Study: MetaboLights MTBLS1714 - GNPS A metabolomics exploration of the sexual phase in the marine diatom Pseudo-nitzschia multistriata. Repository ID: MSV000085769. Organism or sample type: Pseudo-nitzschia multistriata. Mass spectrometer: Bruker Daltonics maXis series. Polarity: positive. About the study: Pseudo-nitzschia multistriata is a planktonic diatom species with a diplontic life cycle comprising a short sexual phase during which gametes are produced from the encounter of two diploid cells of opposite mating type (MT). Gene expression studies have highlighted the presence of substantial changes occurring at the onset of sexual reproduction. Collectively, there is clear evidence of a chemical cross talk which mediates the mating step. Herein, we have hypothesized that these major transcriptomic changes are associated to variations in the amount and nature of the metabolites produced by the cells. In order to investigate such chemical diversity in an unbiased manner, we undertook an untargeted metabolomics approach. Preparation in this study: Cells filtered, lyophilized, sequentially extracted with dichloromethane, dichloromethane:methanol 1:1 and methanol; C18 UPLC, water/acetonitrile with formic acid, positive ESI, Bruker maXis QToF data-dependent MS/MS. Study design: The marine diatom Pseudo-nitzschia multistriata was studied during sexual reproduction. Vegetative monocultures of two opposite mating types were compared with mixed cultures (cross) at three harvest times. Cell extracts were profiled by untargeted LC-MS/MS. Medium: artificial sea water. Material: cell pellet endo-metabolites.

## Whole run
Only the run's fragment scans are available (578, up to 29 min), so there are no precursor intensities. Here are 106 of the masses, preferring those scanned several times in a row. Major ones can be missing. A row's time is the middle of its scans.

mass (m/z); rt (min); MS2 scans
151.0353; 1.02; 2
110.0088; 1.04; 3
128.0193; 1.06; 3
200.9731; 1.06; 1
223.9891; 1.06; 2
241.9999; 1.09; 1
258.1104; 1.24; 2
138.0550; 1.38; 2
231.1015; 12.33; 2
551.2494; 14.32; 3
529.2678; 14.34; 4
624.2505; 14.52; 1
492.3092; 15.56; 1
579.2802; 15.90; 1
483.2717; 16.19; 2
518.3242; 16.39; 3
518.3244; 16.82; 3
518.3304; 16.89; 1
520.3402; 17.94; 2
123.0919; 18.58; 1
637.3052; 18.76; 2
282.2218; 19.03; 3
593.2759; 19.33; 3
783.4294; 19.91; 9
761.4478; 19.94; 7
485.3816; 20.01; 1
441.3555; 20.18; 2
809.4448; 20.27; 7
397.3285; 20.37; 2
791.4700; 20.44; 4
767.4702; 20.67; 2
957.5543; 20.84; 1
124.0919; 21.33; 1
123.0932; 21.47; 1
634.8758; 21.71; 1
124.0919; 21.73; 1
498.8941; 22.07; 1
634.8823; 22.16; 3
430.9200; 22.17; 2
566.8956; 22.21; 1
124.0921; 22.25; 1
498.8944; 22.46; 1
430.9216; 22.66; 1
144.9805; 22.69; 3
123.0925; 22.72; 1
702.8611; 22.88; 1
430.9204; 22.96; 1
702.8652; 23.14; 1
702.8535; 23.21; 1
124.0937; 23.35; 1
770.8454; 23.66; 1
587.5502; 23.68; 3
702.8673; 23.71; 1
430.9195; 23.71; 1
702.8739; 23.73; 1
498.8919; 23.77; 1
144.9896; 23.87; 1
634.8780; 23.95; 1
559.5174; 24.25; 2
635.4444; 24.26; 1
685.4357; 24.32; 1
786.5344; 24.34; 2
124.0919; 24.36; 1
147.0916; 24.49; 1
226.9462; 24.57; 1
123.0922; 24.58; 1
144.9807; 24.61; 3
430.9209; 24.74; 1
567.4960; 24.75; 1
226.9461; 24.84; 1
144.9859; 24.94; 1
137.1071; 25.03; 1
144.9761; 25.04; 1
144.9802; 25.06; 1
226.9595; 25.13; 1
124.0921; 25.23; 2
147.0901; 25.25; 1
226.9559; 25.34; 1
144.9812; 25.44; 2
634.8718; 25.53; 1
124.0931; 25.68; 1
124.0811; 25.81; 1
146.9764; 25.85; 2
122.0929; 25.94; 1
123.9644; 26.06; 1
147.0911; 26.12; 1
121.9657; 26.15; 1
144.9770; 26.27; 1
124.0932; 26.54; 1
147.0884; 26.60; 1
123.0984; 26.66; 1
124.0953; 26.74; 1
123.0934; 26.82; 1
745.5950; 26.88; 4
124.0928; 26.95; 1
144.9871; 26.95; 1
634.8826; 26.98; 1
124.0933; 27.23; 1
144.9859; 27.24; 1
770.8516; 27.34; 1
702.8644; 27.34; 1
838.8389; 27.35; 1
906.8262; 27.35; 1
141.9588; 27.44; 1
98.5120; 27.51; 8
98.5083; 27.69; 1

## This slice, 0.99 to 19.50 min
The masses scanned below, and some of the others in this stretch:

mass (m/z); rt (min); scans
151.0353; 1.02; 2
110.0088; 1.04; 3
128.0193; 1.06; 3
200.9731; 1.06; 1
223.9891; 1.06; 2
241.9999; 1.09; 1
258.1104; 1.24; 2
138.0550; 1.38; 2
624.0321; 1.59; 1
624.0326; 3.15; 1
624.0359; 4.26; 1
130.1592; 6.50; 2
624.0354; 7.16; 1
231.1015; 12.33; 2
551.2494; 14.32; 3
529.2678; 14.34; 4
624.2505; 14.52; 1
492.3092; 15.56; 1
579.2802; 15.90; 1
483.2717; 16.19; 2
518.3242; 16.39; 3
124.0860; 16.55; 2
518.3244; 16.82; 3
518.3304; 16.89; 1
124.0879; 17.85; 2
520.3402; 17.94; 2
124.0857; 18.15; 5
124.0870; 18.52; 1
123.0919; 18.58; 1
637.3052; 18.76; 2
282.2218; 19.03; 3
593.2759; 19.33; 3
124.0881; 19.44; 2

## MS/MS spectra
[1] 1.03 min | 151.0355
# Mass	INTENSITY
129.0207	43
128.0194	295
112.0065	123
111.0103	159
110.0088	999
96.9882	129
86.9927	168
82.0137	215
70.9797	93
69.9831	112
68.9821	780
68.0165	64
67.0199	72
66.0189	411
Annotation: Probably not a sample metabolite as such: magnesium adduct ion, MgC5H7N2O2+.

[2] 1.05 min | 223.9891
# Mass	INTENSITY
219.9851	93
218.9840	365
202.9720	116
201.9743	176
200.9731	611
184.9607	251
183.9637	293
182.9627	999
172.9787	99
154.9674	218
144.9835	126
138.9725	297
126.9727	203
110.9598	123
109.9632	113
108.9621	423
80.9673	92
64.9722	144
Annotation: Likely inorganic or metal-containing ion.

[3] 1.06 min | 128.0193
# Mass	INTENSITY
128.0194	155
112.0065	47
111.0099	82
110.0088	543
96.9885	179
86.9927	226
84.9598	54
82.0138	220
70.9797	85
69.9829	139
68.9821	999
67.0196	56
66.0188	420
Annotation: Probably not a sample metabolite as such: magnesium adduct ion, MgC3H6NO3+.

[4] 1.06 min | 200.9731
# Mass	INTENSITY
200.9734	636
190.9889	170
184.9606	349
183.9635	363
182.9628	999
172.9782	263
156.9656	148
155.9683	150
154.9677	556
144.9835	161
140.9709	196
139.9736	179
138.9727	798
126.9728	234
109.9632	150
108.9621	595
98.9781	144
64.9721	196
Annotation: Likely inorganic or metal-containing ion.

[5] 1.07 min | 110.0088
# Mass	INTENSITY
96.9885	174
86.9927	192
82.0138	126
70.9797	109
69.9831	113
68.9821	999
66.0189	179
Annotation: Probably not a sample metabolite as such: magnesium adduct ion, MgC3H4NO2+.

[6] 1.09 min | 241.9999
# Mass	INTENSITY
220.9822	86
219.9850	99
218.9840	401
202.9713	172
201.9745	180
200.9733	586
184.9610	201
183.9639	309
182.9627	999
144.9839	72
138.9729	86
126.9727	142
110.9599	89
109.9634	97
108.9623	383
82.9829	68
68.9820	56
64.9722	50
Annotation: Likely inorganic or metal-containing ion.

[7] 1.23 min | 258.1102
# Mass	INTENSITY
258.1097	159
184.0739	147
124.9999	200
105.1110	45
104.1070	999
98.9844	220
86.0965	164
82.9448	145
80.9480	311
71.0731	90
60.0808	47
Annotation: Neutral formula C8H20NO6P ([M+H]+); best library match Glycero-3-phosphocholine, SMILES C[N+](C)(C)CCOP(=O)([O-])OCC(O)CO.
Peak assignments:
  258.1097 precursor
  184.0739 C5H15NO4P+ (loss of C3H6O2)
  124.9999 C2H6O4P+ (loss of C6H15NO2)
  104.1070 C5H14NO+ (loss of C3H7O5P)
  98.9844 H4O4P+ (loss of C8H17NO2)
  86.0965 C5H12N+ (loss of C3H9O6P)
  60.0808 C3H10N+ (loss of C5H11O6P)

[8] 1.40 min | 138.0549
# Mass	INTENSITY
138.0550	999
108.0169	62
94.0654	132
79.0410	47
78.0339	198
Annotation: Ion formula C7H8NO2+; adduct and structure open.
Peak assignments:
  138.0550 precursor
  94.0654 C6H8N+ (loss of CO2)
  79.0410 C5H5N+•
  78.0339 C5H4N+ (loss of C2H4O2)

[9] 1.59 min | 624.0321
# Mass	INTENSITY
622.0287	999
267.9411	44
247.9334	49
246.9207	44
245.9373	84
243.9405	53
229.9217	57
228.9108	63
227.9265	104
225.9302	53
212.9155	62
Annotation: Likely inorganic or metal-containing ion.

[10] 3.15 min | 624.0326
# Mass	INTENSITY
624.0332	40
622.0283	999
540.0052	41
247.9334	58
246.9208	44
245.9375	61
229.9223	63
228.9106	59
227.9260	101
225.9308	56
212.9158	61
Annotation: Likely inorganic or metal-containing ion.

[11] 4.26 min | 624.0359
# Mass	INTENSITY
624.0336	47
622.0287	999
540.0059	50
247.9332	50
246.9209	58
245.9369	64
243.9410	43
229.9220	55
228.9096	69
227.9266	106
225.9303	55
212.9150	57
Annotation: Likely inorganic or metal-containing ion.

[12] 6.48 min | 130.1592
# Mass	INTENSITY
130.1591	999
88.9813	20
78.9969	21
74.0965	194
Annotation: Tentative composition C8H20N+.
Peak assignments:
  130.1591 precursor
  74.0965 C4H12N+ (loss of C4H8)

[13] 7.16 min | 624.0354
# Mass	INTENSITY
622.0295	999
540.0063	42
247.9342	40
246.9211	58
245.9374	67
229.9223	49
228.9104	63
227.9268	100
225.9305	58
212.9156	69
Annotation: Likely inorganic or metal-containing ion.

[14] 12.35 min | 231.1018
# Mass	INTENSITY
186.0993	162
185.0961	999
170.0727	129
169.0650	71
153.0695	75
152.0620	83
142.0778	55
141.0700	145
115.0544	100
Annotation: Likely formula C14H14O3 ([M+H]+, ion C14H15O3+).
Peak assignments:
  185.0961 C13H13O+ (loss of CH2O2)
  170.0727 C12H10O+•
  169.0650 C12H9O+ (loss of C2H6O2)
  153.0695 C12H9+ (loss of C2H6O3)
  141.0700 C11H9+ (loss of C3H6O3)
  115.0544 C9H7+ (loss of C5H8O3)

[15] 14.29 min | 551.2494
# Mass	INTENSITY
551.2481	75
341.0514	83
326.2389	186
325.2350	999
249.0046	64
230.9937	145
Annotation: Probably SQMG 14:0, C23H44O11S, as [M+Na]+.
Peak assignments:
  551.2481 precursor
  341.0514 C9H18NaO10S+
  325.2350 C17H34NaO4+

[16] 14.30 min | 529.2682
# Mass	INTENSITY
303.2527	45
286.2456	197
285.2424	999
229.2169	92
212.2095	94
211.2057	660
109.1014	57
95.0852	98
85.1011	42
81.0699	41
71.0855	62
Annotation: Appears at about the same time as scan 15, and the two masses fit one molecule, C23H44O11S, as [M+Na]+ there and [M+H]+ here. Probably SQMG 14:0, C23H44O11S, as [M+H]+.
Peak assignments:
  303.2527 C17H35O4+
  285.2424 C17H33O3+
  229.2169 C14H29O2+
  211.2057 C14H27O+
  109.1014 C8H13+
  95.0852 C7H11+
  85.1011 C6H13+
  81.0699 C6H9+
  71.0855 C5H11+

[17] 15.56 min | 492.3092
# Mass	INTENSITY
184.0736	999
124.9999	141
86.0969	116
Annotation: Ion formula C24H47NO7P+; adduct and structure open.
Peak assignments:
  184.0736 C5H15NO4P+
  124.9999 C2H6O4P+
  86.0969 C5H12N+

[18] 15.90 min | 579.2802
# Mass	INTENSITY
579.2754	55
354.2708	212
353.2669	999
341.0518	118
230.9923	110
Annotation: Probably SQMG 16:0, C25H48O11S, as [M+Na]+.
Peak assignments:
  579.2754 precursor
  353.2669 C19H38NaO4+
  341.0518 C9H18NaO10S+

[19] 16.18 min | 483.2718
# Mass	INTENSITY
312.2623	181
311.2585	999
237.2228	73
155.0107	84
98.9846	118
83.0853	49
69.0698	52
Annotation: Tentatively the lipid LPG 16:1 (C22H43O9P, [M+H]+).
Peak assignments:
  311.2585 C19H35O3+ (loss of C3H9O6P)
  237.2228 C16H29O+
  155.0107 C3H8O5P+
  98.9846 H4O4P+
  83.0853 C6H11+
  69.0698 C5H9+

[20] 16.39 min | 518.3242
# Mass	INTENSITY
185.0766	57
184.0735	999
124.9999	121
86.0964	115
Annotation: Likely formula C26H48NO7P ([M+H]+, ion C26H49NO7P+). Class: Glycerophospholipids.
Peak assignments:
  184.0735 C5H15NO4P+
  124.9999 C2H6O4P+
  86.0964 C5H12N+

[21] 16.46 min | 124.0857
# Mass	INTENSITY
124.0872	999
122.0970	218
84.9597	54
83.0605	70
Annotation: Tentative composition C6H10N3+.

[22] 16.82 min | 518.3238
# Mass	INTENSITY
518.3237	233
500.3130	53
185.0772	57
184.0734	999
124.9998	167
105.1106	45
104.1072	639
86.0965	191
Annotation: Fragments are those of a lysophosphatidylcholine. Mass fits LPC 18:3, C26H48NO7P, as [M+H]+.
Peak assignments:
  518.3237 precursor
  500.3130 C26H47NO6P+ (loss of H2O)
  184.0734 C5H15NO4P+
  124.9998 C2H6O4P+
  104.1072 C5H14NO+
  86.0965 C5H12N+

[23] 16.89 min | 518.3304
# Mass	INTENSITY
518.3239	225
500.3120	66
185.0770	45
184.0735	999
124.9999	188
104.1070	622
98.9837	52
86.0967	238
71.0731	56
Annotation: Formula candidates: C24H49NNaO9+, score 0.41. Fragments with one fitting formula: 104.1070 C5H14NO+, 86.0967 C5H12N+. Often a marker: 104.1070 (choline); isomers are possible.

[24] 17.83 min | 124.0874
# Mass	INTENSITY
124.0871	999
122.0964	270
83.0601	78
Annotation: Tentative composition C6H10N3+.

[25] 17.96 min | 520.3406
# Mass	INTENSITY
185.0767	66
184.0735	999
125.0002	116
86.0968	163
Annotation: Lipid: LPC 18:2 (C26H50NO7P, [M+H]+).
Peak assignments:
  184.0735 C5H15NO4P+
  125.0002 C2H6O4P+
  86.0968 C5H12N+

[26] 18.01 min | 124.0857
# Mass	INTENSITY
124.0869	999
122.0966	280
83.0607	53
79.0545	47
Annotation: Likely formula C6H9N3 ([M+H]+, ion C6H10N3+).

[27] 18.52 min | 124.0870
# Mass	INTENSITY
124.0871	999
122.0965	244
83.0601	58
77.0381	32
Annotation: Tentative composition C6H10N3+.

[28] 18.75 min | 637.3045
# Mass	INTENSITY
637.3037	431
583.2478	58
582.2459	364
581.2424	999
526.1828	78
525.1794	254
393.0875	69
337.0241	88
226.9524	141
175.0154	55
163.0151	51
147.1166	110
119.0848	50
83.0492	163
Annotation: Tentative composition C33H51O8P2+.
Structure candidates for C33H50O8P2 [M+H]+, most likely first:
  CC(C)(C)c1ccc(OP2(=O)OCC3(CO2)COP(=O)(Oc2ccc(C(C)(C)C)cc2C(C)(C)C)OC3)c(C(C)(C)C)c1 (48%)
  none of these (52%)
Peak assignments:
  637.3037 precursor
  581.2424 C29H43O8P2+ (loss of C4H8)
  525.1794 C25H35O8P2+ (loss of C8H16)
  393.0875 C15H23O8P2+
  337.0241 C11H15O8P2+
  175.0154 C6H8O4P+
  163.0151 C5H8O4P+
  147.1166 C11H15+
  119.0848 C9H11+
  83.0492 C5H7O+

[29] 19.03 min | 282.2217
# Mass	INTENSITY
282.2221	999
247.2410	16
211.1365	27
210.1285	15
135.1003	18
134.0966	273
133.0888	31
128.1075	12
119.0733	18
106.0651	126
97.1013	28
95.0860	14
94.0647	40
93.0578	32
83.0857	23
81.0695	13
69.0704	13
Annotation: Likely formula C20H27N ([M+H]+, ion C20H28N+).
Peak assignments:
  282.2221 precursor
  210.1285 C15H16N+ (loss of C5H12)
  134.0966 C9H12N+ (loss of C11H16)
  106.0651 C7H8N+ (loss of C13H20)
  97.1013 C7H13+ (loss of C13H15N)
  95.0860 C7H11+ (loss of C13H17N)
  94.0647 C6H8N+ (loss of C14H20)
  93.0578 C6H7N+•
  83.0857 C6H11+ (loss of C14H17N)
  81.0695 C6H9+
  69.0704 C5H9+

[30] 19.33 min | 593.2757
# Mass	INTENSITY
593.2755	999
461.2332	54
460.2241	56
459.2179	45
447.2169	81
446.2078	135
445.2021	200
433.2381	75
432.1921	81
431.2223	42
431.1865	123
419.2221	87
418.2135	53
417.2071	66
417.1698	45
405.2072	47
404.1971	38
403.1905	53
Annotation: Likely formula C35H36N4O5 ([M+H]+, ion C35H37N4O5+).
Peak assignments:
  593.2755 precursor
  460.2241 C27H30N3O4+ (loss of C8H7NO)
  446.2078 C26H28N3O4+ (loss of C9H9NO)
  432.1921 C25H26N3O4+ (loss of C10H11NO)
  418.2135 C25H28N3O3+ (loss of C10H9NO2)
  404.1971 C24H26N3O3+ (loss of C11H11NO2)

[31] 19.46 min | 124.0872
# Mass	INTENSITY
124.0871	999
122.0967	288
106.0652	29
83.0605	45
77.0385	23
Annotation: Tentative composition C6H10N3+.

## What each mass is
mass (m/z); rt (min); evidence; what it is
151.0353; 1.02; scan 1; probably a magnesium adduct ion
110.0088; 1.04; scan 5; probably a magnesium adduct ion
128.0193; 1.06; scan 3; probably a magnesium adduct ion
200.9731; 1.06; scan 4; probably an inorganic or metal-containing ion
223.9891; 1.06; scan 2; probably an inorganic or metal-containing ion
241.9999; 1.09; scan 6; probably an inorganic or metal-containing ion
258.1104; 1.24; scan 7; putatively Glycero-3-phosphocholine, C8H20NO6P [M+H]+
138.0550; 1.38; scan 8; C7H8NO2+
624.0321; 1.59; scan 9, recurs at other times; probably an inorganic or metal-containing ion (perhaps background, or a peak's tail)
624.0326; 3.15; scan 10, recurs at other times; probably an inorganic or metal-containing ion (perhaps background, or a peak's tail)
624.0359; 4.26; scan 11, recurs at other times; probably an inorganic or metal-containing ion (perhaps background, or a peak's tail)
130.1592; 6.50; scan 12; tentatively C8H20N+
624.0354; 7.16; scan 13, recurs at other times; probably an inorganic or metal-containing ion (perhaps background, or a peak's tail)
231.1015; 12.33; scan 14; probably C14H14O3 [M+H]+
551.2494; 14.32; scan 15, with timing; probably [M+Na]+ of the molecule that gives 529.2678 (likely SQMG 14:0)
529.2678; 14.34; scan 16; likely SQMG 14:0, C23H44O11S [M+H]+
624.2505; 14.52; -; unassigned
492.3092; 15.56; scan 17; C24H47NO7P+
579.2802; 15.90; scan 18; likely SQMG 16:0, C25H48O11S [M+Na]+
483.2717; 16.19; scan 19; tentatively LPG 16:1, C22H43O9P [M+H]+
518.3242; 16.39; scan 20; probably C26H48NO7P [M+H]+
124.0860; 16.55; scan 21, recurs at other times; tentatively C6H10N3+ (perhaps background, or a peak's tail)
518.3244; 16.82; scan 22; LPC 18:3, C26H48NO7P [M+H]+
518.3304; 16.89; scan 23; unassigned
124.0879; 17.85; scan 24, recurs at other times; tentatively C6H10N3+ (perhaps background, or a peak's tail)
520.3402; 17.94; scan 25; LPC 18:2, C26H50NO7P [M+H]+
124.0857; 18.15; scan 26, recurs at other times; probably C6H9N3 [M+H]+ (perhaps background, or a peak's tail)
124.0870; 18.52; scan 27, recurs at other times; tentatively C6H10N3+ (perhaps background, or a peak's tail)
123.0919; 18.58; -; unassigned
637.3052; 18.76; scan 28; tentatively C33H51O8P2+
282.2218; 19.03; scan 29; probably C20H27N [M+H]+
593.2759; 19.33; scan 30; probably C35H36N4O5 [M+H]+
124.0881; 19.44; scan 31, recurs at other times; tentatively C6H10N3+ (perhaps background, or a peak's tail)

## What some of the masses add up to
- At 14.34 min, 2 masses probably come from one molecule, likely SQMG 14:0 (C23H44O11S): 529.2678 [M+H]+ and 551.2494 [M+Na]+.